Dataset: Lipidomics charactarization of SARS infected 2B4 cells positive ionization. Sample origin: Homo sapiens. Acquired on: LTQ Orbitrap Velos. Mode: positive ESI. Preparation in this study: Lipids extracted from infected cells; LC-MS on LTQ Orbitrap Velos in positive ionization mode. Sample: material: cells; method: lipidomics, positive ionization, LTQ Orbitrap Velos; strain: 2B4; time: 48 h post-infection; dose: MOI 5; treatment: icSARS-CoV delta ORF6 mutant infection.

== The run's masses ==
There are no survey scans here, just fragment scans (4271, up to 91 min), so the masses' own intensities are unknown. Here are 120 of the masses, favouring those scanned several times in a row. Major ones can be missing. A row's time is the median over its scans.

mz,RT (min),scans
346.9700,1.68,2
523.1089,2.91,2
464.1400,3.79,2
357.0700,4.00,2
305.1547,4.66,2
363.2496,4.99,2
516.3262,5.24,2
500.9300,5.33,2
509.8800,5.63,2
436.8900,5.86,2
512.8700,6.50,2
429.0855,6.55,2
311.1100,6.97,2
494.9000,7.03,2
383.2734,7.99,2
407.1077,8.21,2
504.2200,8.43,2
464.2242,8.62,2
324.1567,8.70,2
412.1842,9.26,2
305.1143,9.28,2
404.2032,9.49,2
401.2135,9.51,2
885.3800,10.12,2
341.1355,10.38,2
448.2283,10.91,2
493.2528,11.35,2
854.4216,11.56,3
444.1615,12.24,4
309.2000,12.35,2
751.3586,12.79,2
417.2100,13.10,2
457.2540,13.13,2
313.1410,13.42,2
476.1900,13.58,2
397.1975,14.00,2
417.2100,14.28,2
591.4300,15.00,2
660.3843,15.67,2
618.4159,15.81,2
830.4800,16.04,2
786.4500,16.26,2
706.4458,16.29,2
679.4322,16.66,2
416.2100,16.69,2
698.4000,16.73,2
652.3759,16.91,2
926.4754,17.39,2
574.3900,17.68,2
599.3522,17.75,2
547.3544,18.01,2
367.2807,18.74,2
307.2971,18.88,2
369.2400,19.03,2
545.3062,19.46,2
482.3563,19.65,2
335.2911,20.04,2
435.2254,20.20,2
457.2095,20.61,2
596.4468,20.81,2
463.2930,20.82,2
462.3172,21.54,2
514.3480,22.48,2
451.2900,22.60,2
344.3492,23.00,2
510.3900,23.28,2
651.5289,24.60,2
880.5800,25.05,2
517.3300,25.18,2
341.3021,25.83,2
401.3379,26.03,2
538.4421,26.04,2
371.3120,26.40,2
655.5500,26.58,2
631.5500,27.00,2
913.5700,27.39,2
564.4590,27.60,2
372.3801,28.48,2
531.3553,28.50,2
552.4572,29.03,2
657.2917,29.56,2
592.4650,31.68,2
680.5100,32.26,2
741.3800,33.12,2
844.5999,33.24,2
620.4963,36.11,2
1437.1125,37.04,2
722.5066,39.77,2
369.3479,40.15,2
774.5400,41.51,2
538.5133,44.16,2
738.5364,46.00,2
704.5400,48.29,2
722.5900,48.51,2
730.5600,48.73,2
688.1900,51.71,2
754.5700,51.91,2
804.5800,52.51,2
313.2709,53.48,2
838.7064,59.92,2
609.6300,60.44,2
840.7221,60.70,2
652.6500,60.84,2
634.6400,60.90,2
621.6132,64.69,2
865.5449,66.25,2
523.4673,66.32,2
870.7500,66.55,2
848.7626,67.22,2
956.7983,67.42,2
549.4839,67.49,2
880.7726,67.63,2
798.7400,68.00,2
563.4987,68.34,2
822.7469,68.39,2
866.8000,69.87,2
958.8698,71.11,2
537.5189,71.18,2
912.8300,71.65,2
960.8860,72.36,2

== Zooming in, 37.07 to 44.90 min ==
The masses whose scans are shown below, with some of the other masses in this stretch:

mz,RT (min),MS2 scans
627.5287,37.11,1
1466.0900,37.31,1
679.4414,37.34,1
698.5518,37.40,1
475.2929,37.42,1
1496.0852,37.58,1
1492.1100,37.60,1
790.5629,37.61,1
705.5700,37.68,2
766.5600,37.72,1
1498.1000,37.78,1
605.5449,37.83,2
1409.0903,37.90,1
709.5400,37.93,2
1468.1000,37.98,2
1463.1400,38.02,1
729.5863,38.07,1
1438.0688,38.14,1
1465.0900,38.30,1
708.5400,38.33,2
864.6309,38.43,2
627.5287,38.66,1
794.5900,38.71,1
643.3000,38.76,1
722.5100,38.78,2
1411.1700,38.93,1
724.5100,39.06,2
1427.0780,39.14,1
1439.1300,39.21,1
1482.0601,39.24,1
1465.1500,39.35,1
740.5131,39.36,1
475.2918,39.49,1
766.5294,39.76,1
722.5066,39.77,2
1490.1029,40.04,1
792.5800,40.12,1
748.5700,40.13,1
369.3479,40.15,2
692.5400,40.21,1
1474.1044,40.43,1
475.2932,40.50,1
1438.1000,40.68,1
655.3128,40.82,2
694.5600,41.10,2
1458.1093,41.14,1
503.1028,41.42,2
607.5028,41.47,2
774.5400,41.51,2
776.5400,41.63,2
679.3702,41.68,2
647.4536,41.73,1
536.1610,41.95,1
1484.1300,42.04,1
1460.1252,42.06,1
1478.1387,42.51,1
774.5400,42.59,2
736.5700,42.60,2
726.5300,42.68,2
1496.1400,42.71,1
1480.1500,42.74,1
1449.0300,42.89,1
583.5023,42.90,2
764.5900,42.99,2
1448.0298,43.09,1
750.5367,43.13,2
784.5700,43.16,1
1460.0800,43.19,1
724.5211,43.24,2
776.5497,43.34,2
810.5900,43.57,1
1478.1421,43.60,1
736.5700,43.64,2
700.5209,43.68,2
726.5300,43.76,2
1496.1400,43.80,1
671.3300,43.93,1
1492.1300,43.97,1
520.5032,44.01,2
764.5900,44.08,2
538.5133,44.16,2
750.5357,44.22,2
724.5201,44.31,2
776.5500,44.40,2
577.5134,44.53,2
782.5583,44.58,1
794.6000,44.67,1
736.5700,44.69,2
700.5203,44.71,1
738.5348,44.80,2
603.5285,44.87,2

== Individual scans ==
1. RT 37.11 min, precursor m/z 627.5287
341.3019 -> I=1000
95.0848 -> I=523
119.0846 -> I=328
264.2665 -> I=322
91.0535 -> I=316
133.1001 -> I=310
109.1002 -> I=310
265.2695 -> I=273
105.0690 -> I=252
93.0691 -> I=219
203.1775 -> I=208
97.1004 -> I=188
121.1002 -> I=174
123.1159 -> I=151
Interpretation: C41H71O4+; most likely C41H72O5 as [M+H-H2O]+. No structure assigned. Confidence 0.94. Likely class: Glycerolipids.
Fragment ions:
- 341.3019 C21H41O3+
- 203.1775 C15H23+
- 133.1001 C10H13+
- 123.1159 C9H15+
- 121.1002 C9H13+
- 119.0846 C9H11+
- 109.1002 C8H13+
- 105.0690 C8H9+
- 97.1004 C7H13+
- 95.0848 C7H11+
- 93.0691 C7H9+
- 91.0535 C7H7+

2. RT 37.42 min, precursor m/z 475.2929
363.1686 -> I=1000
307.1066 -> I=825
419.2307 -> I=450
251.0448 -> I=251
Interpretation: C28H44O4P+; most likely C28H43O4P as [M+H]+. No structure assigned. Confidence 0.99. Likely class: Organic phosphoric acids and derivatives.
Candidates for C28H43O4P [M+H]+, with the chance of each:
- 36% bis(2,4-ditert-butylphenyl) hydrogen phosphate, CC(C)(C)c1ccc(OP(=O)(O)Oc2ccc(C(C)(C)C)cc2C(C)(C)C)c(C(C)(C)C)c1
- 64% something else
Fragment ions:
- 419.2307 C24H36O4P+ (loss of C4H8)
- 363.1686 C20H28O4P+
- 307.1066 C16H20O4P+
- 251.0448 C12H12O4P+

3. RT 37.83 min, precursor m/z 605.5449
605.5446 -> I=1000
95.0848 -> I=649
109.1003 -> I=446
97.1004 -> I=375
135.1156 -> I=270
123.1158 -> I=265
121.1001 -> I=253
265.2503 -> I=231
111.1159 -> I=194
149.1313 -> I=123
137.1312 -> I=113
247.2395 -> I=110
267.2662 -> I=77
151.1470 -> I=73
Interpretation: C39H73O4+; most likely C39H74O5 as [M+H-H2O]+. No structure assigned. Confidence 0.95. Likely class: Glycerolipids.
Fragment ions:
- 605.5446 C39H73O4+ precursor
- 267.2662 C18H35O+
- 265.2503 C18H33O+
- 247.2395 C18H31+
- 151.1470 C11H19+
- 149.1313 C11H17+
- 137.1312 C10H17+
- 135.1156 C10H15+
- 123.1158 C9H15+
- 121.1001 C9H13+
- 111.1159 C8H15+
- 109.1003 C8H13+
- 97.1004 C7H13+
- 95.0848 C7H11+

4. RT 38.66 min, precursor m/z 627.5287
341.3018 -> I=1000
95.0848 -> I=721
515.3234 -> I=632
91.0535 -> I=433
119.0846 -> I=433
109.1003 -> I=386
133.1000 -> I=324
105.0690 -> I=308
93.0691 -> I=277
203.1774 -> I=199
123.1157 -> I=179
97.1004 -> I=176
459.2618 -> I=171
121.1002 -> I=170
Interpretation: C41H71O4+; most likely C41H72O5 as [M+H-H2O]+. No structure assigned. Confidence 0.94. Likely class: Glycerolipids.
Fragment ions:
- 341.3018 C21H41O3+
- 203.1774 C15H23+
- 133.1000 C10H13+
- 123.1157 C9H15+
- 121.1002 C9H13+
- 119.0846 C9H11+
- 109.1003 C8H13+
- 105.0690 C8H9+
- 97.1004 C7H13+
- 95.0848 C7H11+
- 93.0691 C7H9+
- 91.0535 C7H7+

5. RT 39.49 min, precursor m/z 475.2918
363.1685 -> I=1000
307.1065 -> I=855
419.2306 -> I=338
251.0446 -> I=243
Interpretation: C28H44O4P+; most likely C28H43O4P as [M+H]+. No structure assigned. Confidence 0.99. Likely class: Organic phosphoric acids and derivatives.
Candidates for C28H43O4P [M+H]+, with the chance of each:
- 36% bis(2,4-ditert-butylphenyl) hydrogen phosphate, CC(C)(C)c1ccc(OP(=O)(O)Oc2ccc(C(C)(C)C)cc2C(C)(C)C)c(C(C)(C)C)c1
- 64% something else
Fragment ions:
- 419.2306 C24H36O4P+ (loss of C4H8)
- 363.1685 C20H28O4P+
- 307.1065 C16H20O4P+
- 251.0446 C12H12O4P+

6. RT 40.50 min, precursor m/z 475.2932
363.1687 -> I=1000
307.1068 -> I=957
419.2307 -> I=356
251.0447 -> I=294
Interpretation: C28H44O4P+; most likely C28H43O4P as [M+H]+. No structure assigned. Confidence 0.99. Likely class: Organic phosphoric acids and derivatives.
Candidates for C28H43O4P [M+H]+, with the chance of each:
- 36% bis(2,4-ditert-butylphenyl) hydrogen phosphate, CC(C)(C)c1ccc(OP(=O)(O)Oc2ccc(C(C)(C)C)cc2C(C)(C)C)c(C(C)(C)C)c1
- 64% something else
Fragment ions:
- 419.2307 C24H36O4P+ (loss of C4H8)
- 363.1687 C20H28O4P+
- 307.1068 C16H20O4P+
- 251.0447 C12H12O4P+

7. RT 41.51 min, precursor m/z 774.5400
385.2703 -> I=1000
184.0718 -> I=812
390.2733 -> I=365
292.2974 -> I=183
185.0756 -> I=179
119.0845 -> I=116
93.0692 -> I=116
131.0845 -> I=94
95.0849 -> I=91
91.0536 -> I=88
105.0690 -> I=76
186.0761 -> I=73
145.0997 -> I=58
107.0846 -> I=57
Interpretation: The ion is C45H77NO7P+. Confidence 0.99. Likely class: Glycerophospholipids.
Fragment ions:
- 390.2733 C20H41NO4P+
- 385.2703 C25H37O3+
- 292.2974 C20H38N+
- 184.0718 C5H15NO4P+
- 145.0997 C11H13+
- 131.0845 C10H11+
- 119.0845 C9H11+
- 107.0846 C8H11+
- 105.0690 C8H9+
- 95.0849 C7H11+
- 93.0692 C7H9+
- 91.0536 C7H7+

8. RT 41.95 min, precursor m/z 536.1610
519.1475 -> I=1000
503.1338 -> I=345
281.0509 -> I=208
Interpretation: Likely siloxane background ion. This scan alone may not settle the call. Confidence 0.93.

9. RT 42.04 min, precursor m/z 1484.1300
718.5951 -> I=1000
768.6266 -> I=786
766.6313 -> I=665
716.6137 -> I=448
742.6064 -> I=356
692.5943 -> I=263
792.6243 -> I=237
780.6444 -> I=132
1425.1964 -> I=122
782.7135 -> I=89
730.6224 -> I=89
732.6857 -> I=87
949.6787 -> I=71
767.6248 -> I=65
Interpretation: Tentative composition C84H161N2O14P2+. This ion alone may not settle the call. Some main peaks are unassigned, so the spectrum may be mixed.

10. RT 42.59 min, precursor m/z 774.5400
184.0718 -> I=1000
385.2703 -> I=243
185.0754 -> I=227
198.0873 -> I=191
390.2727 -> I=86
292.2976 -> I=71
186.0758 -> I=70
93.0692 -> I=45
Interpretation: The ion is C45H77NO7P+. Confidence 0.99. Likely class: Glycerophospholipids.
Fragment ions:
- 390.2727 C20H41NO4P+
- 385.2703 C25H37O3+
- 292.2976 C20H38N+
- 198.0873 C6H17NO4P+
- 184.0718 C5H15NO4P+
- 93.0692 C7H9+

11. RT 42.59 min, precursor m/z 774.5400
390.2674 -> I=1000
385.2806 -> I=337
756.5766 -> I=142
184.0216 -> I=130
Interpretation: Tentative composition C45H77NO7P+. This scan alone may not settle the call.

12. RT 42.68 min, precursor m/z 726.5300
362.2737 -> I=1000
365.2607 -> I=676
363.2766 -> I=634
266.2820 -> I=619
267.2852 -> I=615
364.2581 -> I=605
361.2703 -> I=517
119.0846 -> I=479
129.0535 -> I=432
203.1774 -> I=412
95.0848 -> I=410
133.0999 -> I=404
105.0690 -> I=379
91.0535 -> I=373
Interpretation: Tentative composition C41H75NO7P+. The selected precursor is its M+2 isotope peak. Confidence 0.59.

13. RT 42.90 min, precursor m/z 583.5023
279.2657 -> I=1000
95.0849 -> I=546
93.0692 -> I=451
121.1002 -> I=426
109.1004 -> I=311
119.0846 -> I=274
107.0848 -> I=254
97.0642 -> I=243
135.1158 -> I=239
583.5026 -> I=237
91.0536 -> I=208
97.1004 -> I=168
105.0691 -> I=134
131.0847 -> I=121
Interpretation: Tentative composition C39H67O3+. Confidence 0.51.
Fragment ions:
- 583.5026 C39H67O3+ precursor
- 279.2657 C19H35O+
- 135.1158 C10H15+
- 131.0847 C10H11+
- 121.1002 C9H13+
- 119.0846 C9H11+
- 109.1004 C8H13+
- 107.0848 C8H11+
- 105.0691 C8H9+
- 97.1004 C7H13+
- 97.0642 C6H9O+
- 95.0849 C7H11+
- 93.0692 C7H9+
- 91.0536 C7H7+

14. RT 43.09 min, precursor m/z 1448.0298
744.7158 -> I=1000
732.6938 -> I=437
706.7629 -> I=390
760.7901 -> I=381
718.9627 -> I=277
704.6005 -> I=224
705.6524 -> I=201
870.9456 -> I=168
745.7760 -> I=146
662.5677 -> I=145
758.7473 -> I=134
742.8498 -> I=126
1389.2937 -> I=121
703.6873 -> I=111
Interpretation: Tentative composition C82H149N2O14P2+. This ion alone may not settle the call. Some main peaks are unassigned, so the spectrum may be mixed.

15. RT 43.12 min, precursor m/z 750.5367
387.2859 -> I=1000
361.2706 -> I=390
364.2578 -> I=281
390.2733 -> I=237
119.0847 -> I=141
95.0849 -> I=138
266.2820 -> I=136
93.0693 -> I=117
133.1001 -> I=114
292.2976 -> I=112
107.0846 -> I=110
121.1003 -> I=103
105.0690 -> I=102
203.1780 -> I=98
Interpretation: The ion is C43H77NO7P+. Confidence 1.00. Likely class: Glycerophospholipids.
Fragment ions:
- 390.2733 C20H41NO4P+
- 387.2859 C25H39O3+
- 364.2578 C18H39NO4P+
- 361.2706 C23H37O3+
- 292.2976 C20H38N+
- 266.2820 C18H36N+
- 203.1780 C15H23+
- 133.1001 C10H13+
- 121.1003 C9H13+
- 119.0847 C9H11+
- 107.0846 C8H11+
- 105.0690 C8H9+
- 95.0849 C7H11+
- 93.0693 C7H9+

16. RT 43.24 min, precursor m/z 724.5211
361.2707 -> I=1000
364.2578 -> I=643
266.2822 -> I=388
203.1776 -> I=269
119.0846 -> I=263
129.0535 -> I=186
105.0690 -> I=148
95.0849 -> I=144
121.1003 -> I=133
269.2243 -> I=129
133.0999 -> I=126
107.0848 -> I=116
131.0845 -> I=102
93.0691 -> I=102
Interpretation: The ion is C41H75NO7P+. Confidence 1.00. Likely class: Glycerophospholipids.
Fragment ions:
- 364.2578 C18H39NO4P+
- 361.2707 C23H37O3+
- 269.2243 C20H29+
- 266.2822 C18H36N+
- 203.1776 C15H23+
- 133.0999 C10H13+
- 131.0845 C10H11+
- 129.0535 C6H9O3+
- 121.1003 C9H13+
- 119.0846 C9H11+
- 107.0848 C8H11+
- 105.0690 C8H9+
- 95.0849 C7H11+
- 93.0691 C7H9+

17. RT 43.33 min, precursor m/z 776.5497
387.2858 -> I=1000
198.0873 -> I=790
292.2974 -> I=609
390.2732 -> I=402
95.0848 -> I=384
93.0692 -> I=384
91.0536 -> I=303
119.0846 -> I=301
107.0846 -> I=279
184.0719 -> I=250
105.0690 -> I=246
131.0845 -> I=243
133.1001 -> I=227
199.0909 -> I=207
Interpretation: The ion is C45H79NO7P+. Confidence 1.00. Likely class: Glycerophospholipids.
Fragment ions:
- 390.2732 C20H41NO4P+
- 387.2858 C25H39O3+
- 292.2974 C20H38N+
- 198.0873 C6H17NO4P+
- 184.0719 C5H15NO4P+
- 133.1001 C10H13+
- 131.0845 C10H11+
- 119.0846 C9H11+
- 107.0846 C8H11+
- 105.0690 C8H9+
- 95.0848 C7H11+
- 93.0692 C7H9+
- 91.0536 C7H7+

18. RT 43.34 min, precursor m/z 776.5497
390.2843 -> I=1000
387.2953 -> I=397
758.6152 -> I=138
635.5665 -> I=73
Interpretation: The ion is C45H79NO7P+. This scan alone may not settle the call.

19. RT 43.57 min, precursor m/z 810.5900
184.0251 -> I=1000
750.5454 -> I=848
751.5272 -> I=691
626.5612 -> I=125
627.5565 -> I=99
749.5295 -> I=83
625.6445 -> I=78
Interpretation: Tentative composition C46H85NO8P+. This scan alone may not settle the call.

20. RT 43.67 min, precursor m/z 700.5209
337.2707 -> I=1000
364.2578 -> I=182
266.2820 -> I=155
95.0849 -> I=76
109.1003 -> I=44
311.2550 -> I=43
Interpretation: Lipid PE O-34:3 (C39H74NO7P, [M+H]+), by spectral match. Class: ether phosphatidylethanolamine.
Fragment ions:
- 364.2578 C18H39NO4P+
- 337.2707 C21H37O3+
- 266.2820 C18H36N+
- 109.1003 C8H13+
- 95.0849 C7H11+

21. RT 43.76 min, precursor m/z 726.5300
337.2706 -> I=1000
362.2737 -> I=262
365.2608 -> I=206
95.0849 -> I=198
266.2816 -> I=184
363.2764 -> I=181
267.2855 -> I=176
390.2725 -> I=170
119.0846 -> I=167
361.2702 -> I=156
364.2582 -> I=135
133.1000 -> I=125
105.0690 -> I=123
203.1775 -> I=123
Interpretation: Low-mass fragments fit 133.1000 C10H13+, 119.0846 C9H11+, 105.0690 C8H9+, 95.0849 C7H11+.

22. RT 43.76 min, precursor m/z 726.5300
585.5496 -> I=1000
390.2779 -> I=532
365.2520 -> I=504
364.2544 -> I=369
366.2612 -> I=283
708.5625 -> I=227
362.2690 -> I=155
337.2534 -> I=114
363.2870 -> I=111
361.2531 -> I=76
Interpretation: Tentative composition C41H75NO7P+. The selected precursor is its M+2 isotope peak. Confidence 0.57.

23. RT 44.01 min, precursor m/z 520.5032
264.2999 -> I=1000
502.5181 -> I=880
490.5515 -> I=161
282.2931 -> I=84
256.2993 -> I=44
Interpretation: The ion is C34H66NO2+. This scan alone may not settle the call. Some main peaks are unassigned, so the spectrum may be mixed.

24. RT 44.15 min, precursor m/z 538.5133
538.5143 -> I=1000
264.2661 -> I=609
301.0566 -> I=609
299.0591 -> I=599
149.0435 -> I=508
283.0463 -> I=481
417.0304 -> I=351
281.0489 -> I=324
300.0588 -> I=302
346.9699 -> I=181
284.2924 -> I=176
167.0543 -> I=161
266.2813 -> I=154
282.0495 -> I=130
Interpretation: Level 3: Cer 18:1;O2/16:0 | C34H67NO3 | [M+H]+. Double-bond positions are not determined.
Fragment ions:
- 538.5143 C34H68NO3+ precursor
- 284.2924 C18H38NO+
- 266.2813 C18H36N+
- 264.2661 C18H34N+

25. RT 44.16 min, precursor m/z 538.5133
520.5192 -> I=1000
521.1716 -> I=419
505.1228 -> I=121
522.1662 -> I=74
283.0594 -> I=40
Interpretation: Tentative composition C34H68NO3+. Some main peaks are unassigned, so the spectrum may be mixed.

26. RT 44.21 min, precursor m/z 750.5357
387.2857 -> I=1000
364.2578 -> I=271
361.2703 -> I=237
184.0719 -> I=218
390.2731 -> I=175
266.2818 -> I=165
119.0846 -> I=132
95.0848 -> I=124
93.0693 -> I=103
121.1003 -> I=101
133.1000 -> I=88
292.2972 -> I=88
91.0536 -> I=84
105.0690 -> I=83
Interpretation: The ion is C43H77NO7P+. Confidence 1.00. Likely class: Glycerophospholipids.
Fragment ions:
- 390.2731 C20H41NO4P+
- 387.2857 C25H39O3+
- 364.2578 C18H39NO4P+
- 361.2703 C23H37O3+
- 292.2972 C20H38N+
- 266.2818 C18H36N+
- 184.0719 C5H15NO4P+
- 133.1000 C10H13+
- 121.1003 C9H13+
- 119.0846 C9H11+
- 105.0690 C8H9+
- 95.0848 C7H11+
- 93.0693 C7H9+
- 91.0536 C7H7+

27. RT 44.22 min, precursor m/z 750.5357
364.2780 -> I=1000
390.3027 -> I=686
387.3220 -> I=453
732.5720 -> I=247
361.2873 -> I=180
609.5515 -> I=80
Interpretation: Tentative composition C43H77NO7P+. This scan alone may not settle the call. Confidence 0.67.
Fragment ions:
- 387.3220 C26H43O2+
- 361.2873 C27H37+

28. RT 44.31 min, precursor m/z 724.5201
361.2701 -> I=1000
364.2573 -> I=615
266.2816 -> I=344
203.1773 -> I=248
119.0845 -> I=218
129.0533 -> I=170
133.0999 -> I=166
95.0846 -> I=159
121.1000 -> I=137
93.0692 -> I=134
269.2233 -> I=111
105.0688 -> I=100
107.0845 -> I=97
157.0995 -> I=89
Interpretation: The ion is C41H75NO7P+. Confidence 1.00. Likely class: Glycerophospholipids.
Fragment ions:
- 364.2573 C18H39NO4P+
- 361.2701 C23H37O3+
- 269.2233 C20H29+
- 266.2816 C18H36N+
- 203.1773 C15H23+
- 157.0995 C12H13+
- 133.0999 C10H13+
- 129.0533 C6H9O3+
- 121.1000 C9H13+
- 119.0845 C9H11+
- 107.0845 C8H11+
- 105.0688 C8H9+
- 95.0846 C7H11+
- 93.0692 C7H9+

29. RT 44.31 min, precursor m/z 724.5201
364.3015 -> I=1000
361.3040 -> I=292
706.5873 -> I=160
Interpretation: Tentative composition C41H75NO7P+. This scan alone may not settle the call.

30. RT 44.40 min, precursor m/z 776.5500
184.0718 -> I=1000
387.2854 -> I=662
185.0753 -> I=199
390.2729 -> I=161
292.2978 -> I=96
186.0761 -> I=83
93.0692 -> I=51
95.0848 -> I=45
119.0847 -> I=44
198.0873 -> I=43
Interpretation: The ion is C45H79NO7P+. Confidence 1.00. Likely class: Glycerophospholipids.
Fragment ions:
- 390.2729 C20H41NO4P+
- 387.2854 C25H39O3+
- 292.2978 C20H38N+
- 198.0873 C6H17NO4P+
- 184.0718 C5H15NO4P+
- 119.0847 C9H11+
- 95.0848 C7H11+
- 93.0692 C7H9+

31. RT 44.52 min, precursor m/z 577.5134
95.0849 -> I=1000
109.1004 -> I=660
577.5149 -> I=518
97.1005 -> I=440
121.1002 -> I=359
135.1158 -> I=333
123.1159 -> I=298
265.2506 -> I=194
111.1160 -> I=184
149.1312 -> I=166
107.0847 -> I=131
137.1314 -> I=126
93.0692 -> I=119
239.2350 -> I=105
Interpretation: The ion is C37H69O4+. Confidence 1.00. Likely class: Glycerolipids.
Fragment ions:
- 577.5149 C37H69O4+ precursor
- 265.2506 C18H33O+
- 239.2350 C16H31O+
- 149.1312 C11H17+
- 137.1314 C10H17+
- 135.1158 C10H15+
- 123.1159 C9H15+
- 121.1002 C9H13+
- 111.1160 C8H15+
- 109.1004 C8H13+
- 107.0847 C8H11+
- 97.1005 C7H13+
- 95.0849 C7H11+
- 93.0692 C7H9+

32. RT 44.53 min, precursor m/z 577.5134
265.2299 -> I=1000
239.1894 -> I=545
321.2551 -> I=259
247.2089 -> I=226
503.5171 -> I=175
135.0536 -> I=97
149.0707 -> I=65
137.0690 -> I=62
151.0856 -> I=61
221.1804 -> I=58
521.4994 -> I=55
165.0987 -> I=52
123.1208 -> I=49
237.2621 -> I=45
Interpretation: The ion is C37H69O4+. This scan alone may not settle the call.

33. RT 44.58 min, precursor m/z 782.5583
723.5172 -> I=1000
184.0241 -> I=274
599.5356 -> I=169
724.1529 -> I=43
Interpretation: Tentative composition C42H82NNaO8P+. This scan alone may not settle the call.

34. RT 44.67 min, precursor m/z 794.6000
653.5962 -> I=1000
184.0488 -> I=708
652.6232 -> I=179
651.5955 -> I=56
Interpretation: Tentative composition C46H85NO7P+. This scan alone may not settle the call. Confidence 0.69.
Fragment ions:
- 653.5962 C41H82O3P+

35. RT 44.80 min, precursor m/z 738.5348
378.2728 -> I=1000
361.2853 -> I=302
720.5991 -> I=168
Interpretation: Tentative composition C42H77NO7P+. Confidence 0.83. Likely class: Glycerophospholipids. This scan alone may not settle the call.
Fragment ions:
- 378.2728 C19H41NO4P+
- 361.2853 C27H37+

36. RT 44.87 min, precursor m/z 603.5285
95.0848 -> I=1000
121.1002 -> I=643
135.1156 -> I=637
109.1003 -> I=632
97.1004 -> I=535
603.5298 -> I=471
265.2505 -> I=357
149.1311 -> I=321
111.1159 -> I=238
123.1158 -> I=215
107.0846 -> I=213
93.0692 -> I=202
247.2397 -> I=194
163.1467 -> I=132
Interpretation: C39H71O4+; most likely C39H72O5 as [M+H-H2O]+. No structure assigned. Confidence 0.96. Likely class: Glycerolipids.
Fragment ions:
- 603.5298 C39H71O4+ precursor
- 265.2505 C18H33O+
- 247.2397 C18H31+
- 163.1467 C12H19+
- 149.1311 C11H17+
- 135.1156 C10H15+
- 123.1158 C9H15+
- 121.1002 C9H13+
- 111.1159 C8H15+
- 109.1003 C8H13+
- 107.0846 C8H11+
- 97.1004 C7H13+
- 95.0848 C7H11+
- 93.0692 C7H9+

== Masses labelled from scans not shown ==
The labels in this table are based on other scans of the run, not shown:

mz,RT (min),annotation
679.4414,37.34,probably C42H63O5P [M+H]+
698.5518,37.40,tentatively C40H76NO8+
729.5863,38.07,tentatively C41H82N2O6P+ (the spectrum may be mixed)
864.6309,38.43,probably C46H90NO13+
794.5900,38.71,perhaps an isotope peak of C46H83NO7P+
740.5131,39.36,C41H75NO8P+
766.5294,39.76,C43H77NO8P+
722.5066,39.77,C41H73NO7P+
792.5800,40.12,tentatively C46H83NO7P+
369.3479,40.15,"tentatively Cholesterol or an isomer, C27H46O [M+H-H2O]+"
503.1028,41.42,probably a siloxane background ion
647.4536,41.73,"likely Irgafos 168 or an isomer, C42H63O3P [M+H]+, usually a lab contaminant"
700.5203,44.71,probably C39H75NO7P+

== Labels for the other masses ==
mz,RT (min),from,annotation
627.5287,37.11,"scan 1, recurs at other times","probably C41H72O5 [M+H-H2O]+ (perhaps background, or a peak's tail)"
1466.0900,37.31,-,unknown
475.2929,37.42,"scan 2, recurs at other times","probably C28H43O4P [M+H]+ (perhaps background, or a peak's tail)"
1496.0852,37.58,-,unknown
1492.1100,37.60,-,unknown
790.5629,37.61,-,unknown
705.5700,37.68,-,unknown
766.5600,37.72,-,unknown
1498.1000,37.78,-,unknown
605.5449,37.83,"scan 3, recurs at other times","probably C39H74O5 [M+H-H2O]+ (perhaps background, or a peak's tail)"
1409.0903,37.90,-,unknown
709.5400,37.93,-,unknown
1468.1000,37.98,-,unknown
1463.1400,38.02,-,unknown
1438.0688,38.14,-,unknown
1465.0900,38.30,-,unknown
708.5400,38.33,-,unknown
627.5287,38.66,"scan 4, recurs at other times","probably C41H72O5 [M+H-H2O]+ (perhaps background, or a peak's tail)"
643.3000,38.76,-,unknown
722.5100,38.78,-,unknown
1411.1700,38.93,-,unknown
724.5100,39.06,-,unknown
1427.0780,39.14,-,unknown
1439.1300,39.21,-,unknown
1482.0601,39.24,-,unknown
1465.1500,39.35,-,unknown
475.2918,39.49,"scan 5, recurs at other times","probably C28H43O4P [M+H]+ (perhaps background, or a peak's tail)"
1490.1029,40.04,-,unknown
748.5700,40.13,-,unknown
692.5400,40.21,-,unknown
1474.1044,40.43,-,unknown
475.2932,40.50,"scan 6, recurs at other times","probably C28H43O4P [M+H]+ (perhaps background, or a peak's tail)"
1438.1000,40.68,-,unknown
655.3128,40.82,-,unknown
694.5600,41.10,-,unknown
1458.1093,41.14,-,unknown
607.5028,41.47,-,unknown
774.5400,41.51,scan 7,C45H77NO7P+
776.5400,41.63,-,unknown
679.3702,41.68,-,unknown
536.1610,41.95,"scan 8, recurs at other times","probably a siloxane background ion (perhaps background, or a peak's tail)"
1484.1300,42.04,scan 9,tentatively C84H161N2O14P2+ (the spectrum may be mixed)
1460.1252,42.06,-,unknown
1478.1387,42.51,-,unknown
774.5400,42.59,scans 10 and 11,C45H77NO7P+
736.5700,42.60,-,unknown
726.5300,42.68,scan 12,perhaps an isotope peak of C41H75NO7P+
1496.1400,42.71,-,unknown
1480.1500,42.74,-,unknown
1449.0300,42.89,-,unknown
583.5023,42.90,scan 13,tentatively C39H67O3+
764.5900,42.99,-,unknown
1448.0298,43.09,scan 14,tentatively C82H149N2O14P2+ (the spectrum may be mixed)
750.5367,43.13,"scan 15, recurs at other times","C43H77NO7P+ (perhaps background, or a peak's tail)"
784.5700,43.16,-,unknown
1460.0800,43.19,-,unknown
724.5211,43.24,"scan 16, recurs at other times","C41H75NO7P+ (perhaps background, or a peak's tail)"
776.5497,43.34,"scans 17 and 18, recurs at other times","C45H79NO7P+ (perhaps background, or a peak's tail)"
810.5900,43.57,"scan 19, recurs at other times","tentatively C46H85NO8P+ (perhaps background, or a peak's tail)"
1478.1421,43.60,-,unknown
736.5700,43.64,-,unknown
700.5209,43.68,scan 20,"putatively PE O-34:3, C39H74NO7P [M+H]+"
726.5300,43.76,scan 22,perhaps an isotope peak of C41H75NO7P+
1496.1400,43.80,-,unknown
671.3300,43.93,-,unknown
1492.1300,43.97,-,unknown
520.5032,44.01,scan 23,probably C34H66NO2+ (the spectrum may be mixed)
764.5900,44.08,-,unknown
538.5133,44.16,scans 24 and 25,"Cer 18:1;O2/16:0, C34H67NO3 [M+H]+"
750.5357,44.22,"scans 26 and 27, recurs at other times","C43H77NO7P+ (perhaps background, or a peak's tail)"
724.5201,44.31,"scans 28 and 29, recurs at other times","C41H75NO7P+ (perhaps background, or a peak's tail)"
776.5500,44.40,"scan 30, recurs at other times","C45H79NO7P+ (perhaps background, or a peak's tail)"
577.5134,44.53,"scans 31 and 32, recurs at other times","C37H69O4+ (perhaps background, or a peak's tail)"
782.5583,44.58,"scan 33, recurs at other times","tentatively C42H82NNaO8P+ (perhaps background, or a peak's tail)"
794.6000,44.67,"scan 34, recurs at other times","tentatively C46H85NO7P+ (perhaps background, or a peak's tail)"
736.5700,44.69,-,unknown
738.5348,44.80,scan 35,tentatively C42H77NO7P+
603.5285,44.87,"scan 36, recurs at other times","probably C39H72O5 [M+H-H2O]+ (perhaps background, or a peak's tail)"